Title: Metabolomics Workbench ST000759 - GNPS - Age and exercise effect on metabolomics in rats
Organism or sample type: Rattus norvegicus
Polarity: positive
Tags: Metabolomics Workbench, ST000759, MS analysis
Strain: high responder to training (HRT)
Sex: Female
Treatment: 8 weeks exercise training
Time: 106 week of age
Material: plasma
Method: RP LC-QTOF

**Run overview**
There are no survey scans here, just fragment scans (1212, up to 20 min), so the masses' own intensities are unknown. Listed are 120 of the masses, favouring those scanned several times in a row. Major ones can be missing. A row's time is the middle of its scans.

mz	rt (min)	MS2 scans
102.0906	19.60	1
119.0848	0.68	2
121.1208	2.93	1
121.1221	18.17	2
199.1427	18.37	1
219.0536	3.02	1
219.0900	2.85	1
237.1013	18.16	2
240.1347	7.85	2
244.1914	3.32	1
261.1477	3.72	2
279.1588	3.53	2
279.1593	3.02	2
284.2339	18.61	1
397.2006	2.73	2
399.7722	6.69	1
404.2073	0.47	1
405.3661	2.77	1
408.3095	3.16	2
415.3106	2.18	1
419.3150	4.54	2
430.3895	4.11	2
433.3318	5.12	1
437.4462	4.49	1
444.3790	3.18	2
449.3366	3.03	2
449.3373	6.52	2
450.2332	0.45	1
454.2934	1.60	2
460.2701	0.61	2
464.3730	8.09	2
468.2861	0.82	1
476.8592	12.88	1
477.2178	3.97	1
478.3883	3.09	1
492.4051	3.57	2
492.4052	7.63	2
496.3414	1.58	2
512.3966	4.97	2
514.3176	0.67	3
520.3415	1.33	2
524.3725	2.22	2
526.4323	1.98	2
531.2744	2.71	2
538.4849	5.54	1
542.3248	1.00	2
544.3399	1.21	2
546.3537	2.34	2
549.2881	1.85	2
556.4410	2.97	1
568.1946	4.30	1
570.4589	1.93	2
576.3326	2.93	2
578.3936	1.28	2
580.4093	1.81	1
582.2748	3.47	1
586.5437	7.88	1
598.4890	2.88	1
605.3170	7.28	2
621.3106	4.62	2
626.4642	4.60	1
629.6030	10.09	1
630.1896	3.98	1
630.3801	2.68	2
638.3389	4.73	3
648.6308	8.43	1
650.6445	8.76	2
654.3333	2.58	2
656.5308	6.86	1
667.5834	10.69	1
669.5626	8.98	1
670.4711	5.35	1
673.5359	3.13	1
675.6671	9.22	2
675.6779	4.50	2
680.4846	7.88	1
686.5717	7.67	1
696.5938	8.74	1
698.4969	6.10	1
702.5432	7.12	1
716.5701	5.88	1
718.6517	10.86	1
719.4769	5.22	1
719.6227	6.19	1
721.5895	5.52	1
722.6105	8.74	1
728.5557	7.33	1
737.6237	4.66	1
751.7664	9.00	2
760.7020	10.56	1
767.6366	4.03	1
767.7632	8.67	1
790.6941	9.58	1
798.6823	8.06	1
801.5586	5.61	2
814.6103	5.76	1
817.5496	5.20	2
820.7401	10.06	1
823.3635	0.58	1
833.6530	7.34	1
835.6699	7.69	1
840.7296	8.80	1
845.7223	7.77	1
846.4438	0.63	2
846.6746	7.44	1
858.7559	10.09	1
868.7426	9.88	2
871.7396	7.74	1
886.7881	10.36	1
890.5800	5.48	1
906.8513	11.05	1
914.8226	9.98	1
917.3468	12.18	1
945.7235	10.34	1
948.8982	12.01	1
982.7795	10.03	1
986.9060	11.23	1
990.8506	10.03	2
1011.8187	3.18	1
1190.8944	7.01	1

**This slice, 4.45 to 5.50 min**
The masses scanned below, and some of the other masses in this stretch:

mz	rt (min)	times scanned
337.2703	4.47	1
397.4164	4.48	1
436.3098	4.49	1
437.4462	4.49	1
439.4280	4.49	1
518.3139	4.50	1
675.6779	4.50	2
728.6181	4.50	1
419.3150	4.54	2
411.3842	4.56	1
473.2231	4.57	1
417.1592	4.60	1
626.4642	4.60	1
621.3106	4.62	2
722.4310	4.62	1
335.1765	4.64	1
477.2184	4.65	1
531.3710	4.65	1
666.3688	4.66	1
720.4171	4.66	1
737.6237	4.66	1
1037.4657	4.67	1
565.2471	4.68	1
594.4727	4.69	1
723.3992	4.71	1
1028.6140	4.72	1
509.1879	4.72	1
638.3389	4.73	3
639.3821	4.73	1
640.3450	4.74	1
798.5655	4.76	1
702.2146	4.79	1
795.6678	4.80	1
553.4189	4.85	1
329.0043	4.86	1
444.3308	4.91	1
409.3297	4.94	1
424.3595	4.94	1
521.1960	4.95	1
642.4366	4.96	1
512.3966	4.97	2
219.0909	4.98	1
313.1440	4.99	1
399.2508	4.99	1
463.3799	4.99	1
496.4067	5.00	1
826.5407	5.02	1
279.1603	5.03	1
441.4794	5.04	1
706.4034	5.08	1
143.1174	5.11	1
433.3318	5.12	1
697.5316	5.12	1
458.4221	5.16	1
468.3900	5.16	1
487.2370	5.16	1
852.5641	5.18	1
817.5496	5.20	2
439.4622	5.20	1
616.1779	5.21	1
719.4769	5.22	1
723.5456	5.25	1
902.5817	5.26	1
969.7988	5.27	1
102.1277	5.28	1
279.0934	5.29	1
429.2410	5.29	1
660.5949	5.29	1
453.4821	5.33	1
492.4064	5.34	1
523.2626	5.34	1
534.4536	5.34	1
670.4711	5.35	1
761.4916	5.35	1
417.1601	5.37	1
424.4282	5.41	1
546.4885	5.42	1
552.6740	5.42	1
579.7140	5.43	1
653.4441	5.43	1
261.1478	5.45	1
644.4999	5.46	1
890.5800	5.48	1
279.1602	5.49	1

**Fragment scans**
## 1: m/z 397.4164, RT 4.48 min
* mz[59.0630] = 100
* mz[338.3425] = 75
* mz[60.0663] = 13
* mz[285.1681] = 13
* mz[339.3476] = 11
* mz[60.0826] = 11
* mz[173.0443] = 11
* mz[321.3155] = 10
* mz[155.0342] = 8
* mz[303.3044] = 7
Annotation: Ion C25H53N2O+, likely [M]+ of C25H53N2O; structure open.

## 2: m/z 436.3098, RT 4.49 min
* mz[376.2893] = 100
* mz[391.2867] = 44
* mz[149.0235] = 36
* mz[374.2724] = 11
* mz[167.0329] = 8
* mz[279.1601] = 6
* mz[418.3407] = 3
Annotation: Neutral losses: CH3NO to 391.2867, C2H4O2 to 376.2893. No confident formula. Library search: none.

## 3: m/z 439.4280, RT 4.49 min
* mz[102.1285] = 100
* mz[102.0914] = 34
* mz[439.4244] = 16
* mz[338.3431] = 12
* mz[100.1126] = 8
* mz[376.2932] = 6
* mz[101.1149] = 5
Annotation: Formula candidates: C27H55N2O2+, score 0.57. Top candidate: [M+H]+ of C27H54N2O2. If C27H55N2O2+: assigned ions: 338.3431 C22H44NO+, 102.1285 C6H16N+, 102.0914 C5H12NO+, 100.1126 C6H14N+. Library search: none.

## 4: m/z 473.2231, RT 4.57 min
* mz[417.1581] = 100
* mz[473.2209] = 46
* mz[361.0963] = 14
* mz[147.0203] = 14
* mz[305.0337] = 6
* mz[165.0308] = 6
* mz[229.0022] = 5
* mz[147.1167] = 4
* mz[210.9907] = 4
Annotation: Neutral losses: C4H8 to 417.1581. Formula candidates: C23H39O6P2+, score 0.24. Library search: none.

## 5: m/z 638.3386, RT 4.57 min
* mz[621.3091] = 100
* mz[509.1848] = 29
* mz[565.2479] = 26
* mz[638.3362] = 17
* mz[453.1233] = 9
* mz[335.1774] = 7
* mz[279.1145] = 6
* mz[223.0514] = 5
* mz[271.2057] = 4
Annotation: Ion formula probably C33H54NO7P2+.
Chance of each structure for C33H50O7P2 [M+NH4]+:
- CC(C)(C)c1ccc(OP2OCC3(CO2)COP(=O)(Oc2ccc(C(C)(C)C)cc2C(C)(C)C)OC3)c(C(C)(C)C)c1, p=39%
- other, p=61%
Peaks:
- 638.3362 = precursor
- 621.3091 = C33H51O7P2+ (NH3 lost)
- 565.2479 = C29H43O7P2+ (C4H11N lost)
- 509.1848 = C25H35O7P2+
- 453.1233 = C21H27O7P2+
- 279.1145 = C15H20O3P+
- 271.2057 = C19H27O+
- 223.0514 = C11H12O3P+

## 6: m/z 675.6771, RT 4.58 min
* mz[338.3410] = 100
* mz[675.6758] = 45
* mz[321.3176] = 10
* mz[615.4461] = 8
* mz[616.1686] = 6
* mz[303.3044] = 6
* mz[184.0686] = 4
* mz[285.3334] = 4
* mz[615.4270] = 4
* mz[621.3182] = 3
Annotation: Probably FA 22:1 amide, C22H43NO, as [2M+H]+. This ion alone may not settle the call.
Peaks:
- 675.6758 = precursor
- 338.3410 = C22H44NO+
- 303.3044 = C22H39+

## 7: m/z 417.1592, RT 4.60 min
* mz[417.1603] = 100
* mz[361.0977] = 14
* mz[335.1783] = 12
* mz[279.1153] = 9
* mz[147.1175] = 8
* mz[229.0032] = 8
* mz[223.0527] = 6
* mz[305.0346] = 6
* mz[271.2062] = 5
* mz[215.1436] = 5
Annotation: [M+H]+ of C19H30O6P2, probably CC(C)(C)c1ccc(OP2OCC3(COP(O)OC3)CO2)c(C(C)(C)C)c1. Class: Benzene and substituted derivatives.
Chance of each structure for C19H30O6P2 [M+H]+:
- CC(C)(C)c1ccc(OP2OCC3(COP(O)OC3)CO2)c(C(C)(C)C)c1, p=79%
- other, p=21%
Peaks:
- 417.1603 = precursor
- 361.0977 = C15H23O6P2+ (C4H8 lost)
- 335.1783 = C19H28O3P+ (H3O3P lost)
- 305.0346 = C11H15O6P2+
- 279.1153 = C15H20O3P+
- 215.1436 = C15H19O+
- 147.1175 = C11H15+

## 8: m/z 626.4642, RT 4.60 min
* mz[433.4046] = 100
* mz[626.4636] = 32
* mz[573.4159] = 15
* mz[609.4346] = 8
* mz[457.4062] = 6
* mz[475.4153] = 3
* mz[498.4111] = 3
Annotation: Ion C35H64NO8+, likely [M+NH4]+ of C35H60O8; structure open.
Chance of each structure for C35H60O8 [M+NH4]+:
- CCCCCCCCCCCCCCCCCCCCCCCc1cc(O)cc(OC2OC(C(=O)O)C(O)C(O)C2O)c1 (in silico), p=14%
- CCCCCCCCCCCCCCCCCCCCCc1cc(OC)c(C)c(OC2OC(C(=O)O)C(O)C(O)C2O)c1 (in silico), p=3%
- other, p=83%
Peaks:
- 626.4636 = precursor
- 609.4346 = C35H61O8+ (NH3 lost)
- 573.4159 = C35H57O6+ (2 H2O + NH3 lost)
- 457.4062 = C31H53O2+
- 433.4046 = C29H53O2+

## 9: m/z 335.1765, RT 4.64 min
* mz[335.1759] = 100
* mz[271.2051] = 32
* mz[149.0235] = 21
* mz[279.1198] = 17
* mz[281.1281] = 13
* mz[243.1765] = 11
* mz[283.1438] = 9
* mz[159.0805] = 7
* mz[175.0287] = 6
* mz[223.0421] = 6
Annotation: Ion formula probably C19H28O3P+. May be an in-source fragment.

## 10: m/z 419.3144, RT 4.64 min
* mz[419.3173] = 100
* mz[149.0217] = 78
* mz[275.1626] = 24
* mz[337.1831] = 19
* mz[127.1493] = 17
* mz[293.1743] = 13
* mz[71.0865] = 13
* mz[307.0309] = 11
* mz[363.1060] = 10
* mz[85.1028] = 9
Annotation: Composition C26H43O4+; not identified further. A better scan would help confirm this.

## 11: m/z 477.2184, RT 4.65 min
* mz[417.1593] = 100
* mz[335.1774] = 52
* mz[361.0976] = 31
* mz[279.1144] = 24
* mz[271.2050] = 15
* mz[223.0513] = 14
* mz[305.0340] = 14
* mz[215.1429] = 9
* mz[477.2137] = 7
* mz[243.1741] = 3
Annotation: Formula candidates: C29H34O4P+, score 0.70; C31H29N2O3+, score 0.08. Top candidate: [M+H]+ of C29H33O4P. If C29H34O4P+: assigned product ions: 417.1593 C26H26O3P+, 361.0976 C22H18O3P+, 305.0340 C18H10O3P+, 279.1144 C15H20O3P+, 271.2050 C19H27O+, 223.0513 C11H12O3P+, 215.1429 C15H19O+. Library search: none.

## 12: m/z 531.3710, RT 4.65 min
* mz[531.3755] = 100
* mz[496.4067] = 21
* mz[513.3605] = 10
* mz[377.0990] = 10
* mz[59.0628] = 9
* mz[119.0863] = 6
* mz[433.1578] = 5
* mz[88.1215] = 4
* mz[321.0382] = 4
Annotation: Neutral losses: H2O to 513.3605. Low-mass fragments fit 119.0863 C9H11+. No confident formula. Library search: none.

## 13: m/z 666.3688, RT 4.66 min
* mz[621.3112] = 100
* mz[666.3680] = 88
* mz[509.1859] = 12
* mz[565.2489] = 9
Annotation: Neutral losses: C2H7N to 621.3112. Formula candidates: C31H56NO14+, score 0.22. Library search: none.

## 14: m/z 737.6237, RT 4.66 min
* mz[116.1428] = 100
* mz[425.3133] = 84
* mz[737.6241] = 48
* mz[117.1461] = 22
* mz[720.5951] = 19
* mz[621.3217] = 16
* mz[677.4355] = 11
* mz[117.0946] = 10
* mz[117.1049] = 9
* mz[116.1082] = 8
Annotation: Neutral losses: NH3 to 720.5951. Low-mass fragments fit 116.1428 C7H18N+. No confident formula. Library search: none.

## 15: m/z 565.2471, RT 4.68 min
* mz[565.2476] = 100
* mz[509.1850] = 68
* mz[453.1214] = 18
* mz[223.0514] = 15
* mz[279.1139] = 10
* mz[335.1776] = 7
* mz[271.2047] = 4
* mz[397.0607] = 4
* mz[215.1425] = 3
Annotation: Ion formula probably C29H43O7P2+.
Peaks:
- 565.2476 = precursor
- 509.1850 = C25H35O7P2+ (C4H8 lost)
- 453.1214 = C21H27O7P2+
- 397.0607 = C17H19O7P2+
- 271.2047 = C19H27O+
- 223.0514 = C11H12O3P+
- 215.1425 = C15H19O+

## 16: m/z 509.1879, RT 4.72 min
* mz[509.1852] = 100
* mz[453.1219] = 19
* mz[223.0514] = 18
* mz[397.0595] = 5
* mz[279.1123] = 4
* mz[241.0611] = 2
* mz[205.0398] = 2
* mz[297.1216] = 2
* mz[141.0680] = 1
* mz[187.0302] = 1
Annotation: Likely metal adduct ion.

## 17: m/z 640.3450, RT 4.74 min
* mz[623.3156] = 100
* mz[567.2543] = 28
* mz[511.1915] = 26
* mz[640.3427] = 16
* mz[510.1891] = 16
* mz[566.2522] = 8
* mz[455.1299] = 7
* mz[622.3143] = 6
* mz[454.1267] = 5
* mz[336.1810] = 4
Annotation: Neutral losses: NH3 to 623.3156. No confident formula. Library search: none.

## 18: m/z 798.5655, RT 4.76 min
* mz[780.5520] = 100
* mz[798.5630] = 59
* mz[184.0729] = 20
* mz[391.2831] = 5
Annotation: Ion C44H81NO9P+, likely [M+H]+ of C44H80NO9P; structure open. Class: Glycerophospholipids.
Peaks:
- 798.5630 = precursor
- 780.5520 = C44H79NO8P+ (H2O lost)
- 391.2831 = C24H39O4+
- 184.0729 = C5H15NO4P+

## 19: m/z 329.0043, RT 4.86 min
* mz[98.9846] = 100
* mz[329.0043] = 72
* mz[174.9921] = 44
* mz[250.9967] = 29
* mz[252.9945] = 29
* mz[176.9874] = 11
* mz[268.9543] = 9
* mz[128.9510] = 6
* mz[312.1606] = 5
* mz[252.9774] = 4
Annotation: Formula candidates: C7H15KO10P+, score 0.68. Top candidate: [M+K]+ of C7H15O10P. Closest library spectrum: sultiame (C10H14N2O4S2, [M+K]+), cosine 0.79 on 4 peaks; too weak to name it.

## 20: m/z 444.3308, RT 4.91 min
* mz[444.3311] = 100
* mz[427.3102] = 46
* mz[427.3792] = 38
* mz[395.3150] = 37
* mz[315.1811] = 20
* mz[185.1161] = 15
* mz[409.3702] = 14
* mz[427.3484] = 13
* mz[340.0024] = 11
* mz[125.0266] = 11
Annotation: No confident formula. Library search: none.

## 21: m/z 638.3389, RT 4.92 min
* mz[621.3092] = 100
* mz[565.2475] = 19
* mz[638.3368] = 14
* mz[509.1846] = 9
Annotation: Ion formula probably C33H54NO7P2+.
Chance of each structure for C33H50O7P2 [M+NH4]+:
- CC(C)(C)c1ccc(OP2OCC3(CO2)COP(=O)(Oc2ccc(C(C)(C)C)cc2C(C)(C)C)OC3)c(C(C)(C)C)c1, p=39%
- other, p=61%
Peaks:
- 638.3368 = precursor
- 621.3092 = C33H51O7P2+ (NH3 lost)
- 565.2475 = C29H43O7P2+ (C4H11N lost)
- 509.1846 = C25H35O7P2+

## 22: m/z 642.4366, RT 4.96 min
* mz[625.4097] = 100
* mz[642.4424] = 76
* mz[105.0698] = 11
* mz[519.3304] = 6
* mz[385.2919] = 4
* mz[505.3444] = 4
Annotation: Neutral losses: NH3 to 625.4097. Low-mass fragments fit 105.0698 C8H9+. No confident formula. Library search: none.

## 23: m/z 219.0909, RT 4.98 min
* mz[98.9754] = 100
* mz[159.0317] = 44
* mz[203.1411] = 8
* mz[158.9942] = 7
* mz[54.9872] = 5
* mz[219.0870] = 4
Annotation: Likely metal adduct ion.

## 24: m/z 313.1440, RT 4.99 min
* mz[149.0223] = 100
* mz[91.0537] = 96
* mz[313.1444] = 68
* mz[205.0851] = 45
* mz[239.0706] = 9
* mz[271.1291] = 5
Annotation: Likely Benzyl butyl phthalate, CCCCOC(=O)c1ccccc1C(=O)OCc1ccccc1 or a close isomer (C19H20O4, [M+H]+). Class: Benzene and substituted derivatives.
Chance of each structure for C19H20O4 [M+H]+:
- Benzyl butyl phthalate, CCCCOC(=O)c1ccccc1C(=O)OCc1ccccc1, p=45%
- other, p=55%
Peaks:
- 313.1444 = precursor
- 239.0706 = C15H11O3+ (C4H10O lost)
- 205.0851 = C12H13O3+
- 149.0223 = C8H5O3+
- 91.0537 = C7H7+

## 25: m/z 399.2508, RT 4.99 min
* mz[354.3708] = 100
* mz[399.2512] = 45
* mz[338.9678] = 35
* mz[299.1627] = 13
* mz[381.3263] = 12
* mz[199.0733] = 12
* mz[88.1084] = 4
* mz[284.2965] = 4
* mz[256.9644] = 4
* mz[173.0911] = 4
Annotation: Ion formula probably C18H40O7P+. Much of the strong signal is not assigned to this ion.

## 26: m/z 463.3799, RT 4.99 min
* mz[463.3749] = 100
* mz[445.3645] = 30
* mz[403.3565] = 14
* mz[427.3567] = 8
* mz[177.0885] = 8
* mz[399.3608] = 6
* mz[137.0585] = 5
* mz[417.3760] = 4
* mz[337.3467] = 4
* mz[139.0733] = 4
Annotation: Ion formula probably C29H51O4+. This ion alone may not settle the call.
Peaks:
- 463.3749 = precursor
- 445.3645 = C29H49O3+ (H2O lost)
- 427.3567 = C29H47O2+ (2 H2O lost)
- 403.3565 = C27H47O2+ (C2H4O2 lost)
- 399.3608 = C28H47O+ (CH2O2 + H2O lost)
- 337.3467 = C23H45O+
- 137.0585 = C8H9O2+

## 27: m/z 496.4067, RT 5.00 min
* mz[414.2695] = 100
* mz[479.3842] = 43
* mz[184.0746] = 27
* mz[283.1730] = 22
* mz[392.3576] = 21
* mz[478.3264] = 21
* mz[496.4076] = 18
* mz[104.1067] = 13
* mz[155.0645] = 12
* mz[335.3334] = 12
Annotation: Low-mass fragments fit 104.1067 C5H14NO+. No confident formula. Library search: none.

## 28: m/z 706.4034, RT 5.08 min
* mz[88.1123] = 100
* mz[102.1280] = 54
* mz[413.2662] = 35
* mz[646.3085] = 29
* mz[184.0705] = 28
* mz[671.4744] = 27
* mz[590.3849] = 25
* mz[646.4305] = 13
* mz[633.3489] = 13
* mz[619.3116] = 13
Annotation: Low-mass fragments fit 102.1280 C6H16N+, 88.1123 C5H14N+. No confident formula. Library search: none.

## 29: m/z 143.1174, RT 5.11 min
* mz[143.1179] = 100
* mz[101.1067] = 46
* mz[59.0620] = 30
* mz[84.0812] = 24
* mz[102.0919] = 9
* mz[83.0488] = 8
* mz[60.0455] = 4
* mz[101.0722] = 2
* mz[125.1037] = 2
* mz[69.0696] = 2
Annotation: Ion C7H15N2O+, likely [M+H]+ of C7H14N2O; structure open.
Peaks:
- 143.1179 = precursor
- 102.0919 = C5H12NO+ (C2H3N lost)
- 101.1067 = C5H13N2+ (C2H2O lost)
- 84.0812 = C5H10N+ (C2H5NO lost)
- 83.0488 = C5H7O+ (C2H8N2 lost)
- 60.0455 = C2H6NO+ (C5H9N lost)

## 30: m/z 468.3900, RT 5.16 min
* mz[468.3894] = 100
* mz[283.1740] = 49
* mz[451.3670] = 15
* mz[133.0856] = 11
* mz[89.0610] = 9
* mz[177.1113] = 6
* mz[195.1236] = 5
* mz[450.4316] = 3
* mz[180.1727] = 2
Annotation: Tentatively Hexaethylene glycol monododecyl ether, CCCCCCCCCCCCOCCOCCOCCOCCOCCOCCO or a related isomer (C24H50O7, [M+NH4]+). Class: Organooxygen compounds.
Chance of each structure for C24H50O7 [M+NH4]+:
- Hexaethylene glycol monododecyl ether, CCCCCCCCCCCCOCCOCCOCCOCCOCCOCCO, p=27%
- CCCCCCCCCCC(C)OCCOCCOCCOCCOCCOCCO (in silico), p=4%
- CCCCCCCC(CCCC)OCCOCCOCCOCCOCCOCCO, p=3%
- other, p=66%
Peaks:
- 468.3894 = precursor
- 283.1740 = C12H27O7+
- 195.1236 = C8H19O5+

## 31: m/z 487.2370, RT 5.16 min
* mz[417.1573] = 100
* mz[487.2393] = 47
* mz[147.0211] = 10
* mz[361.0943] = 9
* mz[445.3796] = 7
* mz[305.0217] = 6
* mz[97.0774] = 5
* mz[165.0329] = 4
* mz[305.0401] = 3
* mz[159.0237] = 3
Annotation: Ion C24H41O6P2+, likely [M+H]+ of C24H40O6P2; structure open.
Chance of each structure for C24H40O6P2 [M+H]+:
- CC(C)(C)COP1OCC2(CO1)COP(Oc1ccc(C(C)(C)C)cc1C(C)(C)C)OC2 (in silico), p=20%
- other, p=80%
Peaks:
- 487.2393 = precursor
- 417.1573 = C19H31O6P2+ (C5H10 lost)
- 361.0943 = C15H23O6P2+
- 147.0211 = C5H8O3P+

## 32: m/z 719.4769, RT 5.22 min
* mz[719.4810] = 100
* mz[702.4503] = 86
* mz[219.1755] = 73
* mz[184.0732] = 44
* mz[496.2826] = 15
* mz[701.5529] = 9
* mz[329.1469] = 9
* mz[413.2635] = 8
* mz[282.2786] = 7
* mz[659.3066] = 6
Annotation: Neutral losses: NH3 to 702.4503. Formula candidates: C40H68N2O7P+, score 0.09. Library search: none.

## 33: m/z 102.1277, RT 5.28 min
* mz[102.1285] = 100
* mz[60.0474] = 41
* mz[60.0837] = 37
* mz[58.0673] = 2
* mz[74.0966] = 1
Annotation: Ion formula probably C6H16N+.

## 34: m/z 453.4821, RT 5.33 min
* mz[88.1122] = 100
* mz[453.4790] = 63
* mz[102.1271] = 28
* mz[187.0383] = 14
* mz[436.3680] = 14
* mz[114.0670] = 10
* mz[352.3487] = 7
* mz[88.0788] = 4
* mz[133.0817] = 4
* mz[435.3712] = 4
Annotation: Ion formula probably C29H61N2O+. A better scan would help confirm this.
Peaks:
- 453.4790 = precursor
- 102.1271 = C6H16N+
- 88.1122 = C5H14N+

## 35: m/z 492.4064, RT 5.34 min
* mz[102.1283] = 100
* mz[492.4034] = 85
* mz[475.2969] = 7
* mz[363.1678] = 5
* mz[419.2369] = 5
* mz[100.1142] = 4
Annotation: Ion formula probably C30H54NO4+. A better scan would help confirm this.
Peaks:
- 492.4034 = precursor
- 102.1283 = C6H16N+

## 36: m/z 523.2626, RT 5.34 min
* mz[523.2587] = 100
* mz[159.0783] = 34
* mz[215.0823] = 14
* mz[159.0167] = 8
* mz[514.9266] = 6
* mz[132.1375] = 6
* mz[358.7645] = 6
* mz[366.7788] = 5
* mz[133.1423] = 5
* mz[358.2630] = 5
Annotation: Low-mass fragments fit 132.1375 C7H18NO+. No confident formula. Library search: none.

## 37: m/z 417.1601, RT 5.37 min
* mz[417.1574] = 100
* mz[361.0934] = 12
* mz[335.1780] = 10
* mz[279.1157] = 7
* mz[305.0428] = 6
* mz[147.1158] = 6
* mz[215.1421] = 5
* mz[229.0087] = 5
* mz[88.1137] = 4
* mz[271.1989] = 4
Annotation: Composition C19H31O6P2+; not identified further. A better scan would help confirm this.

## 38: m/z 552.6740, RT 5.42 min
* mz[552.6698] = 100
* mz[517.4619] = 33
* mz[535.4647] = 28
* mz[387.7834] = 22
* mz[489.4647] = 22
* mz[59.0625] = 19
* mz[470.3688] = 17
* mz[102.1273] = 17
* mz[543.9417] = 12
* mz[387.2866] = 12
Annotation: Low-mass fragments fit 102.1273 C6H16N+. No confident formula. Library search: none.

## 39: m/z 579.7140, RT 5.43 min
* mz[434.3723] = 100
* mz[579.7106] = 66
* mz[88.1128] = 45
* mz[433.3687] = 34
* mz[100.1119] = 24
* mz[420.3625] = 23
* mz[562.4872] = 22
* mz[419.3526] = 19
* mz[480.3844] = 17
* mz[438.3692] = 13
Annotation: Low-mass fragments fit 100.1119 C6H14N+, 88.1128 C5H14N+. No confident formula. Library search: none.

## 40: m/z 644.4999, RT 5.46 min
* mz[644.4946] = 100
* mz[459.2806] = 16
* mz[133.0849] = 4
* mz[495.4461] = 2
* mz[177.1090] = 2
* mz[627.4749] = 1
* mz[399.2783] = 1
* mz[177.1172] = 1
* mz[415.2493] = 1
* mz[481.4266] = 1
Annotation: Ion C32H70NO11+, likely [M+NH4]+ of C32H66O11; structure open. Class: Organooxygen compounds. A better scan would help confirm this.
Chance of each structure for C32H66O11 [M+NH4]+:
- CCCCCCCCCCCCOCCOCCOCCOCCOCCOCCOCCOCCOCCOCCO, p=28%
- other, p=72%
Peaks:
- 644.4946 = precursor
- 481.4266 = C30H57O4+
- 459.2806 = C20H43O11+
- 133.0849 = C6H13O3+

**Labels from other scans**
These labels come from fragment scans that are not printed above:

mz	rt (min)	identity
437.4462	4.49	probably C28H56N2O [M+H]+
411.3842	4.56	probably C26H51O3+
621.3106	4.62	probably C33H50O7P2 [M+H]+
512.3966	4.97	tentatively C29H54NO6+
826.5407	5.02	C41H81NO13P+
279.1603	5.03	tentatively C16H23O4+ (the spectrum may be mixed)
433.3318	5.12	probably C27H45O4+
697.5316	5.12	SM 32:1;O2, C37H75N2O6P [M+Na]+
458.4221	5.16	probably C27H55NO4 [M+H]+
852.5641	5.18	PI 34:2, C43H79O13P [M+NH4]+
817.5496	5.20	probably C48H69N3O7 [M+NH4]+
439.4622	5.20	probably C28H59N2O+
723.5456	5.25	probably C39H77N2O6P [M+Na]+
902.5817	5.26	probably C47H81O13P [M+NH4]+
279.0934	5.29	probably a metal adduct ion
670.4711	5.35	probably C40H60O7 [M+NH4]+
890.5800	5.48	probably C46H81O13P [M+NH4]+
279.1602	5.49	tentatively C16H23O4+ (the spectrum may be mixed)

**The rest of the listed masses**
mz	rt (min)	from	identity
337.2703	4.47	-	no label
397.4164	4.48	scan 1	probably C25H53N2O [M]+
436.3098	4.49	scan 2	no label
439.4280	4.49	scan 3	no label
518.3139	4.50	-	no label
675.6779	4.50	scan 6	likely FA 22:1 amide, C22H43NO [2M+H]+, usually a lab contaminant
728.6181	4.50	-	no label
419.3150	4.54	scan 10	probably C26H43O4+
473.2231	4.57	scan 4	no label
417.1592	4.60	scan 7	likely CC(C)(C)c1ccc(OP2OCC3(COP(O)OC3)CO2)c(C(C)(C)C)c1, C19H30O6P2 [M+H]+, usually a lab contaminant
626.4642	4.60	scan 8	probably C35H60O8 [M+NH4]+
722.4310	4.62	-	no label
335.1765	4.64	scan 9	tentatively C19H28O3P+
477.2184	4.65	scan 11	no label
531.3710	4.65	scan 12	no label
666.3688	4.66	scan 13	no label
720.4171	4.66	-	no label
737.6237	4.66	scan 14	no label
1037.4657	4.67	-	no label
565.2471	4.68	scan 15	tentatively C29H43O7P2+
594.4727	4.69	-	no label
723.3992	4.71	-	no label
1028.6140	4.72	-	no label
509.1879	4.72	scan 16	probably a metal adduct ion
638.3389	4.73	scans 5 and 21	tentatively C33H54NO7P2+
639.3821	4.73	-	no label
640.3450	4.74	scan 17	no label
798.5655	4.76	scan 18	probably C44H80NO9P [M+H]+
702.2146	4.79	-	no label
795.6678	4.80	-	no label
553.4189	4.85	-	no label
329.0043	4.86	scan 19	no label
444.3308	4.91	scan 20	no label
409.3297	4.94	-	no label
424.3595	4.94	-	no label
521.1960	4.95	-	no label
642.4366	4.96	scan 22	no label
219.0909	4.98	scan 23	probably a metal adduct ion
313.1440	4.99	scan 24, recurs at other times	likely Benzyl butyl phthalate or an isomer, C19H20O4 [M+H]+, usually a lab contaminant (perhaps background, or a peak's tail)
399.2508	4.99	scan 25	tentatively C18H40O7P+ (the spectrum may be mixed)
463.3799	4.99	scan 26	tentatively C29H51O4+
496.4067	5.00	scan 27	no label
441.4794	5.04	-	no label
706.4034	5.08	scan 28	no label
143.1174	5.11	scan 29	probably C7H14N2O [M+H]+
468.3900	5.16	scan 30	tentatively Hexaethylene glycol monododecyl ether or an isomer, C24H50O7 [M+NH4]+, usually a lab contaminant
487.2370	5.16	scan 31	probably C24H40O6P2 [M+H]+
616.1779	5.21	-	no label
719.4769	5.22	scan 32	no label
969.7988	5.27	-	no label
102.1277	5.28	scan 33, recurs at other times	tentatively C6H16N+ (perhaps background, or a peak's tail)
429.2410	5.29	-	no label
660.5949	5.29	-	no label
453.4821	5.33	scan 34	tentatively C29H61N2O+
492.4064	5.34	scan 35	tentatively C30H54NO4+
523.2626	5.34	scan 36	no label
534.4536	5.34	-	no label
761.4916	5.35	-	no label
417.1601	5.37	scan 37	probably C19H31O6P2+
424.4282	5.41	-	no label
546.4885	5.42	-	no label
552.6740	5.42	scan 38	no label
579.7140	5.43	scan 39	no label
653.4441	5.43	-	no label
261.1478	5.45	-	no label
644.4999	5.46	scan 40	probably C32H66O11 [M+NH4]+